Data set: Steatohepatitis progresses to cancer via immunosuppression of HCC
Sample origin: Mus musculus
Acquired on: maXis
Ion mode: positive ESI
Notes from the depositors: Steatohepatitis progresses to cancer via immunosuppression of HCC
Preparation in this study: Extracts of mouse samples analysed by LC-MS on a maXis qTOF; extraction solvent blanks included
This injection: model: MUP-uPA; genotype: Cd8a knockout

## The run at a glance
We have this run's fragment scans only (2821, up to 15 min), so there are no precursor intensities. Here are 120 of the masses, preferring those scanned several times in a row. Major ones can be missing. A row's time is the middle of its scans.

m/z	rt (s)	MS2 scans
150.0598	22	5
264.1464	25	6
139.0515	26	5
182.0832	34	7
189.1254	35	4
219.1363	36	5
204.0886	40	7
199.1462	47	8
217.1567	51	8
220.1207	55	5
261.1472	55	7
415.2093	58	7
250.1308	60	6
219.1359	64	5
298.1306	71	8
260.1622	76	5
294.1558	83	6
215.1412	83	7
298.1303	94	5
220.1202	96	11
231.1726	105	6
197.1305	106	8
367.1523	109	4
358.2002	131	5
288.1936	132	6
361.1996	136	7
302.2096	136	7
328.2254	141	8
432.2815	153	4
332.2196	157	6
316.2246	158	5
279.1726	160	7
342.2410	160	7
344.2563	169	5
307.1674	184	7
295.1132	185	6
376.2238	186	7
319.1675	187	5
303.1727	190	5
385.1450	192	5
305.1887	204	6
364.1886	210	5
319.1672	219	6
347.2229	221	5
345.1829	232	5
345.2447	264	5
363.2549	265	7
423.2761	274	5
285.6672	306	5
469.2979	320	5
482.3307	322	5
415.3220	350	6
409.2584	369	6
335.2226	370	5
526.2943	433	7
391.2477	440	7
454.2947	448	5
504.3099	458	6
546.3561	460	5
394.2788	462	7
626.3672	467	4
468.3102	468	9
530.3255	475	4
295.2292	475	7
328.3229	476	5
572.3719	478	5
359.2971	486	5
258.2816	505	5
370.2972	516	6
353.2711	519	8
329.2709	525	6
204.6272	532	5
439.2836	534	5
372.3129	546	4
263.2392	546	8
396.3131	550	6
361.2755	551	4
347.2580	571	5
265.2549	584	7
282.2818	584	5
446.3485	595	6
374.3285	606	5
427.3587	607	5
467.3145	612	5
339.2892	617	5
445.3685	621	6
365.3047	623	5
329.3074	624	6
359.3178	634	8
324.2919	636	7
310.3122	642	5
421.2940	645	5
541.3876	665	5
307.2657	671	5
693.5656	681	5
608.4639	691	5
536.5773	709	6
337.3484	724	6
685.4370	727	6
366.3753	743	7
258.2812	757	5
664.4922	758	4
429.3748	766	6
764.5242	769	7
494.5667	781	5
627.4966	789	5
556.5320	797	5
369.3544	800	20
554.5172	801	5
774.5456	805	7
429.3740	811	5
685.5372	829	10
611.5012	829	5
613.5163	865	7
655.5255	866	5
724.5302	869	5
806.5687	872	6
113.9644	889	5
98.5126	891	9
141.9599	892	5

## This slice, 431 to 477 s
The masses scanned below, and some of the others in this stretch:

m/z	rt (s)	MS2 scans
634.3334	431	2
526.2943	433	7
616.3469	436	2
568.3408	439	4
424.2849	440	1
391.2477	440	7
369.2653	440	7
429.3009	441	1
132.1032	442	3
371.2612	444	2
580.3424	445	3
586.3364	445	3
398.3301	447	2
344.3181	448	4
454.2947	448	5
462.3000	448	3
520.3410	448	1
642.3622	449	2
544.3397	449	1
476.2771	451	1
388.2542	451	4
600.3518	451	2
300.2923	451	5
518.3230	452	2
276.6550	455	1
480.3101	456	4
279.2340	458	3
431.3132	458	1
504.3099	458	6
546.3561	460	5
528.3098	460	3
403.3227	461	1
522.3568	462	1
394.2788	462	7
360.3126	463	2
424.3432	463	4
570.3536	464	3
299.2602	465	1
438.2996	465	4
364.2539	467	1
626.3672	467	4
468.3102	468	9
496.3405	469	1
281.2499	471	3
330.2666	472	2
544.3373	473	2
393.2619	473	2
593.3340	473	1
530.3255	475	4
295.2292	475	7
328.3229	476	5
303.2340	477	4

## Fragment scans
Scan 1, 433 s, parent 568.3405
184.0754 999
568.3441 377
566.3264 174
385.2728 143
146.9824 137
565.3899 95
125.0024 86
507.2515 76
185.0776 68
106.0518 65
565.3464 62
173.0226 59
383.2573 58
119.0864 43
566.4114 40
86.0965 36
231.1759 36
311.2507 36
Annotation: Ion formula C30H51NO7P+; adduct and structure open. Estimated probability 0.99. Class: Glycerophospholipids.
Assigned peaks: 106.0518 C3H8NO3+ | 119.0864 C9H11+ | 125.0024 C2H6O4P+ | 568.3441 precursor

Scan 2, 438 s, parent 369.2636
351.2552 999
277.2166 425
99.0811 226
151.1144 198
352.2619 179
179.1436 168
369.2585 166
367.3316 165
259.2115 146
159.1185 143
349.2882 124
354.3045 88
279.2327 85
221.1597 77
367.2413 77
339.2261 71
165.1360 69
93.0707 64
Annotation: Tentative composition C21H37O5+. Estimated probability 0.80.
Assigned peaks: 93.0707 C7H9+ | 99.0811 C6H11O+ | 151.1144 C10H15O+ | 159.1185 C12H15+ | 179.1436 C12H19O+ | 277.2166 C18H29O2+ (loss of C3H8O3) | 279.2327 C18H31O2+ (loss of C3H6O3) | 351.2552 C21H35O4+ (loss of H2O)

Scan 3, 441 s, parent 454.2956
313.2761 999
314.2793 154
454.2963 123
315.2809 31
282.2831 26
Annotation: Fragments are those of a lysophosphatidylethanolamine. Mass fits LPE 16:0, C21H44NO7P, as [M+H]+.
Assigned peaks: 313.2761 C19H37O3+ | 454.2963 precursor

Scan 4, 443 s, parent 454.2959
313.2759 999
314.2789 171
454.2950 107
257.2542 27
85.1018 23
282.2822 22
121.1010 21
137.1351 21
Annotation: Level 3: LPE 16:0 | C21H44NO7P | [M+H]+.
Assigned peaks: 313.2759 C19H37O3+ | 454.2950 precursor

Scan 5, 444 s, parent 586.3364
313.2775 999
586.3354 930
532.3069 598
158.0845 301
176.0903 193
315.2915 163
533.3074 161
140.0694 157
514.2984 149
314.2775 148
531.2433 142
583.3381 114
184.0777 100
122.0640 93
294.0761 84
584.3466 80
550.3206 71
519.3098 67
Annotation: Likely formula C26H52NO11P ([M+H]+, ion C26H53NO11P+). Estimated probability 0.75. Class: Glycerophospholipids.
Assigned peaks: 184.0777 C12H10NO+ | 313.2775 C19H37O3+ | 315.2915 C19H39O3+ | 514.2984 C26H45NO7P+ | 532.3069 C26H47NO8P+ (loss of 3 H2O) | 550.3206 C26H49NO9P+ (loss of 2 H2O) | 586.3354 precursor

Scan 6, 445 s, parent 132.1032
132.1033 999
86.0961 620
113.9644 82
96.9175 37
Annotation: Likely formula C6H13NO2 ([M+H]+, ion C6H14NO2+). Estimated probability 0.94. Class: Carboxylic acids and derivatives.
Candidates for C6H13NO2 [M+H]+, with the chance of each: Isoleucine, CCC(C)C(N)C(=O)O: 0.30 | Leucine, CC(C)CC(N)C(=O)O: 0.04 | none of these: 0.66
Assigned peaks: 86.0961 C5H12N+ (loss of CH2O2) | 132.1033 precursor

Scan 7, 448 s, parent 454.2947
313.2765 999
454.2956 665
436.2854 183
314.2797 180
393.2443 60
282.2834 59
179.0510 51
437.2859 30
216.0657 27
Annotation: lysophosphatidylethanolamine; LPE 16:0; C21H44NO7P; [M+H]+. The spectrum gives chain length, not branching or attachment site.
Assigned peaks: 282.2834 C18H36NO+ | 313.2765 C19H37O3+ | 393.2443 C19H38O6P+ (loss of C2H7NO) | 436.2854 C21H43NO6P+ (loss of H2O) | 454.2956 precursor

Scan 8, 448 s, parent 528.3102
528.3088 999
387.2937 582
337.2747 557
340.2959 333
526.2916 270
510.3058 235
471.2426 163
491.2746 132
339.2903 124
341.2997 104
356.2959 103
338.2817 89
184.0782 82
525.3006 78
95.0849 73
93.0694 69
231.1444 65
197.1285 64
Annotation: Tentative composition C27H47NO7P+. Estimated probability 0.59. Class: Glycerophospholipids.
Assigned peaks: 93.0694 C7H9+ | 95.0849 C7H11+ | 184.0782 C12H10NO+ | 337.2747 C21H37O3+ | 338.2817 C17H41NO3P+ | 339.2903 C21H39O3+ | 356.2959 C24H38NO+ | 387.2937 C25H39O3+ | 510.3058 C27H45NO6P+ (loss of H2O) | 528.3088 precursor

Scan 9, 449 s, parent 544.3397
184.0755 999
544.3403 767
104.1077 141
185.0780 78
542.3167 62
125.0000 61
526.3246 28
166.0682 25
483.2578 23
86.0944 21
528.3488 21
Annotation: lysophosphatidylcholine; LPC 20:4; C28H50NO7P; [M+H]+.
Assigned peaks: 104.1077 C5H14NO+ | 125.0000 C2H6O4P+ | 544.3403 precursor

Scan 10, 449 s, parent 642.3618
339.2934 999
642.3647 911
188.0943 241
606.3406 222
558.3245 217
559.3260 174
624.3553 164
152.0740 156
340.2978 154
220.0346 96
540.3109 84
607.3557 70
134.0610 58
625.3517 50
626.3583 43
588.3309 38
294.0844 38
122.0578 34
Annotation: Losses from the precursor: H2O to 624.3553, 2 H2O to 606.3406.

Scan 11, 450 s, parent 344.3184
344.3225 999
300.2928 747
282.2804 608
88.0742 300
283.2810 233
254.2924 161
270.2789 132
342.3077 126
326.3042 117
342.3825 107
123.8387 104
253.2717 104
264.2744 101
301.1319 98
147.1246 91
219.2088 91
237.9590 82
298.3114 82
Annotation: Ion formula C20H42NO3+; adduct and structure open. Estimated probability 0.91.
Assigned peaks: 270.2789 C17H36NO+ (loss of C3H6O2) | 282.2804 C18H36NO+ (loss of C2H6O2) | 298.3114 C19H40NO+ (loss of CH2O2) | 300.2928 C18H38NO2+ (loss of C2H4O) | 326.3042 C20H40NO2+ (loss of H2O)

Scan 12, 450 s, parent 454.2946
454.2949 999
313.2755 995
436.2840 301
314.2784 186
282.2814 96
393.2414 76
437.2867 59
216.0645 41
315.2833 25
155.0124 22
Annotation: [M+H]+ of LPE 16:0, C21H44NO7P (rule-based lipid annotation). The spectrum gives chain length, not branching or attachment site.
Assigned peaks: 282.2814 C18H36NO+ | 313.2755 C19H37O3+ | 393.2414 C19H38O6P+ (loss of C2H7NO) | 436.2840 C21H43NO6P+ (loss of H2O) | 454.2949 precursor

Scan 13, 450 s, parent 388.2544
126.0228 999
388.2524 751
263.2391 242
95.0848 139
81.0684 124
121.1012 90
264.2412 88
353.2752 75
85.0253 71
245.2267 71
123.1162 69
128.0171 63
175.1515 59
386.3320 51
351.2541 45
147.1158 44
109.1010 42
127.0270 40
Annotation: Ion formula C20H38NO4S+; adduct and structure open. Estimated probability 0.99. Class: Fatty Acyls.
Assigned peaks: 95.0848 C7H11+ | 109.1010 C8H13+ | 121.1012 C9H13+ | 123.1162 C9H15+ | 126.0228 C2H8NO3S+ | 128.0171 C5H6NOS+ | 175.1515 C10H23S+ | 245.2267 C18H29+ | 263.2391 C18H31O+ | 388.2524 precursor

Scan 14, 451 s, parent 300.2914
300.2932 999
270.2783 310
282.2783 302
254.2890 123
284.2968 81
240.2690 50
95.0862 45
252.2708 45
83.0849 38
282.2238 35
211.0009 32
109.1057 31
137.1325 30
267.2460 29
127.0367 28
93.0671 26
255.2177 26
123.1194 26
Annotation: Ion formula C18H38NO2+; adduct and structure open. Estimated probability 0.98.
Assigned peaks: 83.0849 C6H11+ | 95.0862 C7H11+ | 123.1194 C9H15+ | 137.1325 C10H17+ | 240.2690 C16H34N+ (loss of C2H4O2) | 252.2708 C17H34N+ (loss of CH4O2) | 254.2890 C17H36N+ (loss of CH2O2) | 270.2783 C17H36NO+ (loss of CH2O) | 282.2783 C18H36NO+ (loss of H2O) | 300.2932 precursor

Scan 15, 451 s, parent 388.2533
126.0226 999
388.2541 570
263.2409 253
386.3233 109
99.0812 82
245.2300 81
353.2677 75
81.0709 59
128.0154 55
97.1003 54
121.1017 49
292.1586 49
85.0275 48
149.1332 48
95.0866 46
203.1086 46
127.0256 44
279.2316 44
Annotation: Ion formula C20H38NO4S+; adduct and structure open. Estimated probability 0.99. Class: Fatty Acyls.
Assigned peaks: 81.0709 C6H9+ | 85.0275 C4H5O2+ | 95.0866 C7H11+ | 97.1003 C7H13+ | 99.0812 C6H11O+ | 121.1017 C9H13+ | 126.0226 C2H8NO3S+ | 149.1332 C11H17+ | 203.1086 C13H15O2+ | 263.2409 C18H31O+ | 279.2316 C18H31O2+ | 292.1586 C13H26NO4S+ (loss of C7H12) | 388.2541 precursor

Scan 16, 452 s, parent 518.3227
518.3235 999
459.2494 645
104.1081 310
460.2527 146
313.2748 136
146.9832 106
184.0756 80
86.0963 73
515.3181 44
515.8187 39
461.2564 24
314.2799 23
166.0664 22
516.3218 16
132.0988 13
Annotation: C24H50NO7P, [M+Na]+: LPC 16:0 or an isomer (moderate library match). Compound class: lysophosphatidylcholine.
Assigned peaks: 86.0963 C5H12N+ | 104.1081 C5H14NO+ | 146.9832 C2H5NaO4P+ | 313.2748 C19H37O3+ | 459.2494 C21H41NaO7P+ (loss of C3H9N) | 518.3235 precursor

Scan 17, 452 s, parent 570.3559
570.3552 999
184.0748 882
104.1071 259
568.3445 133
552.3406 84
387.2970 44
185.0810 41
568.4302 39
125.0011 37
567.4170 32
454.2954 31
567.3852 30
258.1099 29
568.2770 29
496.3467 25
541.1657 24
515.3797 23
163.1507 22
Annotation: LPC 22:5, C30H52NO7P, [M+H]+; lysophosphatidylcholine by its class-specific fragments.
Assigned peaks: 104.1071 C5H14NO+ | 125.0011 C2H6O4P+ | 570.3552 precursor

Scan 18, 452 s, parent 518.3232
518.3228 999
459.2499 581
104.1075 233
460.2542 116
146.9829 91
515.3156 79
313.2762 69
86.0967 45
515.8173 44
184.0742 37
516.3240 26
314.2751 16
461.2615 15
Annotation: Level 3: C24H50NO7P | [M+Na]+ | LPC 16:0 or isomer. Branching and the place of the chain on the backbone are not determined.
Assigned peaks: 86.0967 C5H12N+ | 104.1075 C5H14NO+ | 146.9829 C2H5NaO4P+ | 313.2762 C19H37O3+ | 459.2499 C21H41NaO7P+ (loss of C3H9N) | 518.3228 precursor

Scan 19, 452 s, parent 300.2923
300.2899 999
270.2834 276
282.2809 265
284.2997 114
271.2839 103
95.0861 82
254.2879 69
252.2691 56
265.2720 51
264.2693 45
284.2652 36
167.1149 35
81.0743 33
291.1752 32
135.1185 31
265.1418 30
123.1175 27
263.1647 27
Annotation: Ion formula C18H38NO2+; adduct and structure open. Estimated probability 0.98.
Assigned peaks: 95.0861 C7H11+ | 123.1175 C9H15+ | 135.1185 C10H15+ | 252.2691 C17H34N+ (loss of CH4O2) | 254.2879 C17H36N+ (loss of CH2O2) | 264.2693 C18H34N+ (loss of 2 H2O) | 270.2834 C17H36NO+ (loss of CH2O) | 282.2809 C18H36NO+ (loss of H2O) | 300.2899 precursor

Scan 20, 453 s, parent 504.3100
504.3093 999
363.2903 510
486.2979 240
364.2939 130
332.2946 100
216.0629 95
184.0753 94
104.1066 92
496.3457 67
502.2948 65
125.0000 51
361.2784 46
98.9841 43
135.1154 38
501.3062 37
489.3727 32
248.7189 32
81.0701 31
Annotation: Ion formula C25H47NO7P+; adduct and structure open. Estimated probability 0.99. Class: Glycerophospholipids.
Assigned peaks: 81.0701 C6H9+ | 98.9841 H4O4P+ | 104.1066 C5H14NO+ | 125.0000 C2H6O4P+ | 216.0629 C5H15NO6P+ | 361.2784 C23H37O3+ | 363.2903 C23H39O3+ | 486.2979 C25H45NO6P+ (loss of H2O) | 504.3093 precursor

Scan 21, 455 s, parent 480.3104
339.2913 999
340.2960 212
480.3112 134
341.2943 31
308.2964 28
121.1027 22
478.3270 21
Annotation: LPE 18:1, C23H46NO7P, [M+H]+; lysophosphatidylethanolamine by its class-specific fragments.
Assigned peaks: 339.2913 C21H39O3+ | 480.3112 precursor

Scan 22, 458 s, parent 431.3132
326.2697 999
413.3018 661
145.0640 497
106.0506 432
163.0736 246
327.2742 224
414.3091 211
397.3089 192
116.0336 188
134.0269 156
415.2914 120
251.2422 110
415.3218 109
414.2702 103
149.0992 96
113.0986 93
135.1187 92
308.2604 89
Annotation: Likely formula C22H42N2O6 ([M+H]+, ion C22H43N2O6+). Estimated probability 0.94. Class: Carboxylic acids and derivatives.
Candidates for C22H42N2O6 [M+H]+, with the chance of each: N-3-hydroxy-13-methyl-hexadecanoyl glycyl-serine, CC(C)CCCCCCCCCCCC(O)CC(=O)NCC(=O)NC(CO)C(=O)O: 0.46 | CCCCCCCCCCCCCCC(O)CC(=O)NCC(=O)NC(CO)C(=O)O (in silico): 0.04 | none of these: 0.50
Assigned peaks: 106.0506 C3H8NO3+ | 113.0986 C7H13O+ | 116.0336 C4H6NO3+ | 135.1187 C10H15+ | 145.0640 C10H9O+ | 163.0736 C5H11N2O4+ | 308.2604 C19H34NO2+ | 326.2697 C19H36NO3+ | 413.3018 C22H41N2O5+ (loss of H2O)

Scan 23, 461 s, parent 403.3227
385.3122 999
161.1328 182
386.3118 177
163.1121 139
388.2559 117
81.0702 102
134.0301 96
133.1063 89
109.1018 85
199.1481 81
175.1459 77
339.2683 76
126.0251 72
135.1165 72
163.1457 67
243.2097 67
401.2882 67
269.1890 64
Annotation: Ion formula C26H43O3+; adduct and structure open. Estimated probability 0.91.
Assigned peaks: 81.0702 C6H9+ | 109.1018 C8H13+ | 135.1165 C10H15+ | 161.1328 C12H17+ | 163.1121 C11H15O+ | 199.1481 C15H19+ | 243.2097 C18H27+ | 339.2683 C24H35O+ | 385.3122 C26H41O2+ (loss of H2O)

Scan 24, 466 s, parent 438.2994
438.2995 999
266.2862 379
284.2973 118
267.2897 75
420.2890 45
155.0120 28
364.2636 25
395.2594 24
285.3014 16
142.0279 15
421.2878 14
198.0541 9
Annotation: [M+H]+ of C21H44NO6P. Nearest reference: LPE O-16:1; the fit is partial. Double-bond position and branching are not determined. (ether lysophosphatidylethanolamine).
Assigned peaks: 266.2862 C18H36N+ | 284.2973 C18H38NO+ | 420.2890 C21H43NO5P+ (loss of H2O) | 438.2995 precursor

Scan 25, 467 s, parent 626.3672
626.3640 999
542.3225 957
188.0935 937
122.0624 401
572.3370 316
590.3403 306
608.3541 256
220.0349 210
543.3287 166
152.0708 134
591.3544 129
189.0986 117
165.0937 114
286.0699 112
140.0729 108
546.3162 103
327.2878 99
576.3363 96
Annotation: Formula only (level 4): ion C40H49FNO4+; adduct uncertain.
Assigned peaks: 152.0708 C8H10NO2+ | 188.0935 C8H14NO4+ | 327.2878 C20H39O3+ | 542.3225 C39H41FN+ | 572.3370 C40H43FNO+ (loss of 3 H2O) | 576.3363 C39H43FNO2+ | 591.3544 C40H47O4+ (loss of H2FN) | 608.3541 C40H47FNO3+ (loss of H2O) | 626.3640 precursor

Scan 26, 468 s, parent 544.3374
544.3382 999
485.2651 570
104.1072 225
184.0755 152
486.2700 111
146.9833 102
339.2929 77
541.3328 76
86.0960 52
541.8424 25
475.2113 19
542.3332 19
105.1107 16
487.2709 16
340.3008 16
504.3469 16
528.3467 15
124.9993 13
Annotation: C26H52NO7P, [M+Na]+: LPC 18:1 or an isomer (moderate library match). Double-bond position and branching are not determined. Compound class: lysophosphatidylcholine.
Assigned peaks: 86.0960 C5H12N+ | 104.1072 C5H14NO+ | 485.2651 C23H43NaO7P+ (loss of C3H9N) | 544.3382 precursor

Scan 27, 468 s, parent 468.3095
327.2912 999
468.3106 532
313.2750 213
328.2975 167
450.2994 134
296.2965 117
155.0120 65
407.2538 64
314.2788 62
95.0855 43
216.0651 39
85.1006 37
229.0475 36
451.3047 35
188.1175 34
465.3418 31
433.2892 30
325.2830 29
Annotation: Fragments are those of a lysophosphatidylethanolamine. Mass fits LPE 17:0, C22H46NO7P, as [M+H]+. Branching and the place of the chain on the backbone are not determined.
Assigned peaks: 95.0855 C7H11+ | 296.2965 C19H38NO+ | 313.2750 C19H37O3+ | 327.2912 C20H39O3+ | 407.2538 C20H40O6P+ (loss of C2H7NO) | 450.2994 C22H45NO6P+ (loss of H2O) | 468.3106 precursor

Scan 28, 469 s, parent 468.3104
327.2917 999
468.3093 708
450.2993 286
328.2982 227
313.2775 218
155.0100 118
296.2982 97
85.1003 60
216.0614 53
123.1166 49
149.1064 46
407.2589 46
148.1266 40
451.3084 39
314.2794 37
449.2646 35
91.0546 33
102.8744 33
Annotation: [M+H]+ of LPE 17:0, C22H46NO7P (rule-based lipid annotation).
Assigned peaks: 85.1003 C6H13+ | 123.1166 C9H15+ | 155.0100 C3H8O5P+ | 296.2982 C19H38NO+ | 313.2775 C19H37O3+ | 327.2917 C20H39O3+ | 407.2589 C20H40O6P+ (loss of C2H7NO) | 450.2993 C22H45NO6P+ (loss of H2O) | 468.3093 precursor

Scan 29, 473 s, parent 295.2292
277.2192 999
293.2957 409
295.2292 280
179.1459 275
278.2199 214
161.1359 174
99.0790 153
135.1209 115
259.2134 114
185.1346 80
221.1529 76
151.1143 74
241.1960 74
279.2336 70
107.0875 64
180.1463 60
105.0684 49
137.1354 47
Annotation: Likely formula C18H30O3 ([M+H]+, ion C18H31O3+). Estimated probability 0.92. Class: Fatty Acyls.
Assigned peaks: 107.0875 C8H11+ | 151.1143 C10H15O+ | 179.1459 C12H19O+ | 221.1529 C14H21O2+ (loss of C4H10O) | 241.1960 C18H25+ (loss of 3 H2O) | 277.2192 C18H29O2+ (loss of H2O) | 295.2292 precursor

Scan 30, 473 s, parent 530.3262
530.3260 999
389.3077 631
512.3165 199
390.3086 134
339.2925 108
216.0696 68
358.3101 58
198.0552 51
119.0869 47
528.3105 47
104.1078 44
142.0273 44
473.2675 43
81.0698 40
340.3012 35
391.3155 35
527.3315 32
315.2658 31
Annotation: lysophosphatidylethanolamine; LPE 22:4; C27H48NO7P; [M+H]+.
Assigned peaks: 81.0698 C6H9+ | 119.0869 C9H11+ | 142.0273 C2H9NO4P+ | 216.0696 C12H10NO3+ | 339.2925 C21H39O3+ | 340.3012 C24H38N+ | 389.3077 C25H41O3+ | 473.2675 C24H42O7P+ (loss of C3H7N) | 512.3165 C27H47NO6P+ (loss of H2O) | 530.3260 precursor

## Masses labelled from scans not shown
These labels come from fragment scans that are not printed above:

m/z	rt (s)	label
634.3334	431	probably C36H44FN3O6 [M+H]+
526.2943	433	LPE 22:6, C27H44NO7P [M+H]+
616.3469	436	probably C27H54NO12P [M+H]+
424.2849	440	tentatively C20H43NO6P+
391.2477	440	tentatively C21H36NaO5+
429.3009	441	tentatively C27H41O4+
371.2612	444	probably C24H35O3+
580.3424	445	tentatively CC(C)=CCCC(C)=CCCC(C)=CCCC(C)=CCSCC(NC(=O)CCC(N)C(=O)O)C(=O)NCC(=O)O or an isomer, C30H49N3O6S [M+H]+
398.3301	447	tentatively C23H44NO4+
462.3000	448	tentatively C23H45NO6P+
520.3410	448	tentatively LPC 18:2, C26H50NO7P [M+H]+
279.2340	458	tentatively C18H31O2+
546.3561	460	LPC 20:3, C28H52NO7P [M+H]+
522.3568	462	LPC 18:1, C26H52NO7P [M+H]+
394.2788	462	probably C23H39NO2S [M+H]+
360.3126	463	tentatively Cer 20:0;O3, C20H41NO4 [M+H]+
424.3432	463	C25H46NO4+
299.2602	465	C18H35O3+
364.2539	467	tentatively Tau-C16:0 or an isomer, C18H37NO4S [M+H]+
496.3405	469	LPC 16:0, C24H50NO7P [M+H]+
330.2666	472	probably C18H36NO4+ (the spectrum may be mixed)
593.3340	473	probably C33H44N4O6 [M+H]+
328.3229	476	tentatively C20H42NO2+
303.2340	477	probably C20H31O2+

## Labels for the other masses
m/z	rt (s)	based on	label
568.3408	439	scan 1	C30H51NO7P+
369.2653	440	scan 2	tentatively C21H37O5+
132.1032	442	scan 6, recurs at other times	probably C6H13NO2 [M+H]+ (perhaps background, or a peak's tail)
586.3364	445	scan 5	probably C26H52NO11P [M+H]+
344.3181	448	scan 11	C20H42NO3+
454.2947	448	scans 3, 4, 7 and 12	LPE 16:0, C21H44NO7P [M+H]+
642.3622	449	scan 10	unknown
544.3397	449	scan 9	LPC 20:4, C28H50NO7P [M+H]+
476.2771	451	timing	probably [M+Na]+ of the molecule that gives 454.2947 (LPE 16:0)
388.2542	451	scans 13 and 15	C20H38NO4S+
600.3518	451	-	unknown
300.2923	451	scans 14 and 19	C18H38NO2+
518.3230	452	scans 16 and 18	tentatively LPC 16:0 or an isomer, C24H50NO7P [M+Na]+
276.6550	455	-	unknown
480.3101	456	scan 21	LPE 18:1, C23H46NO7P [M+H]+
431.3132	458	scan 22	probably C22H42N2O6 [M+H]+
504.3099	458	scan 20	C25H47NO7P+
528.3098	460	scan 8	tentatively C27H47NO7P+
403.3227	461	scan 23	C26H43O3+
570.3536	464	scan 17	LPC 22:5, C30H52NO7P [M+H]+
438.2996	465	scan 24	tentatively LPE O-16:1 or an isomer, C21H44NO6P [M+H]+
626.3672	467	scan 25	C40H49FNO4+
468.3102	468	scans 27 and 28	LPE 17:0, C22H46NO7P [M+H]+
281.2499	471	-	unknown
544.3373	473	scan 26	tentatively LPC 18:1 or an isomer, C26H52NO7P [M+Na]+
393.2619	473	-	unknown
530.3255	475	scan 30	LPE 22:4, C27H48NO7P [M+H]+
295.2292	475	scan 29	probably C18H30O3 [M+H]+

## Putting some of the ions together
- At 448 s, 2 masses probably come from one molecule, LPE 16:0 (C21H44NO7P): 454.2947 [M+H]+ and 476.2771 [M+Na]+.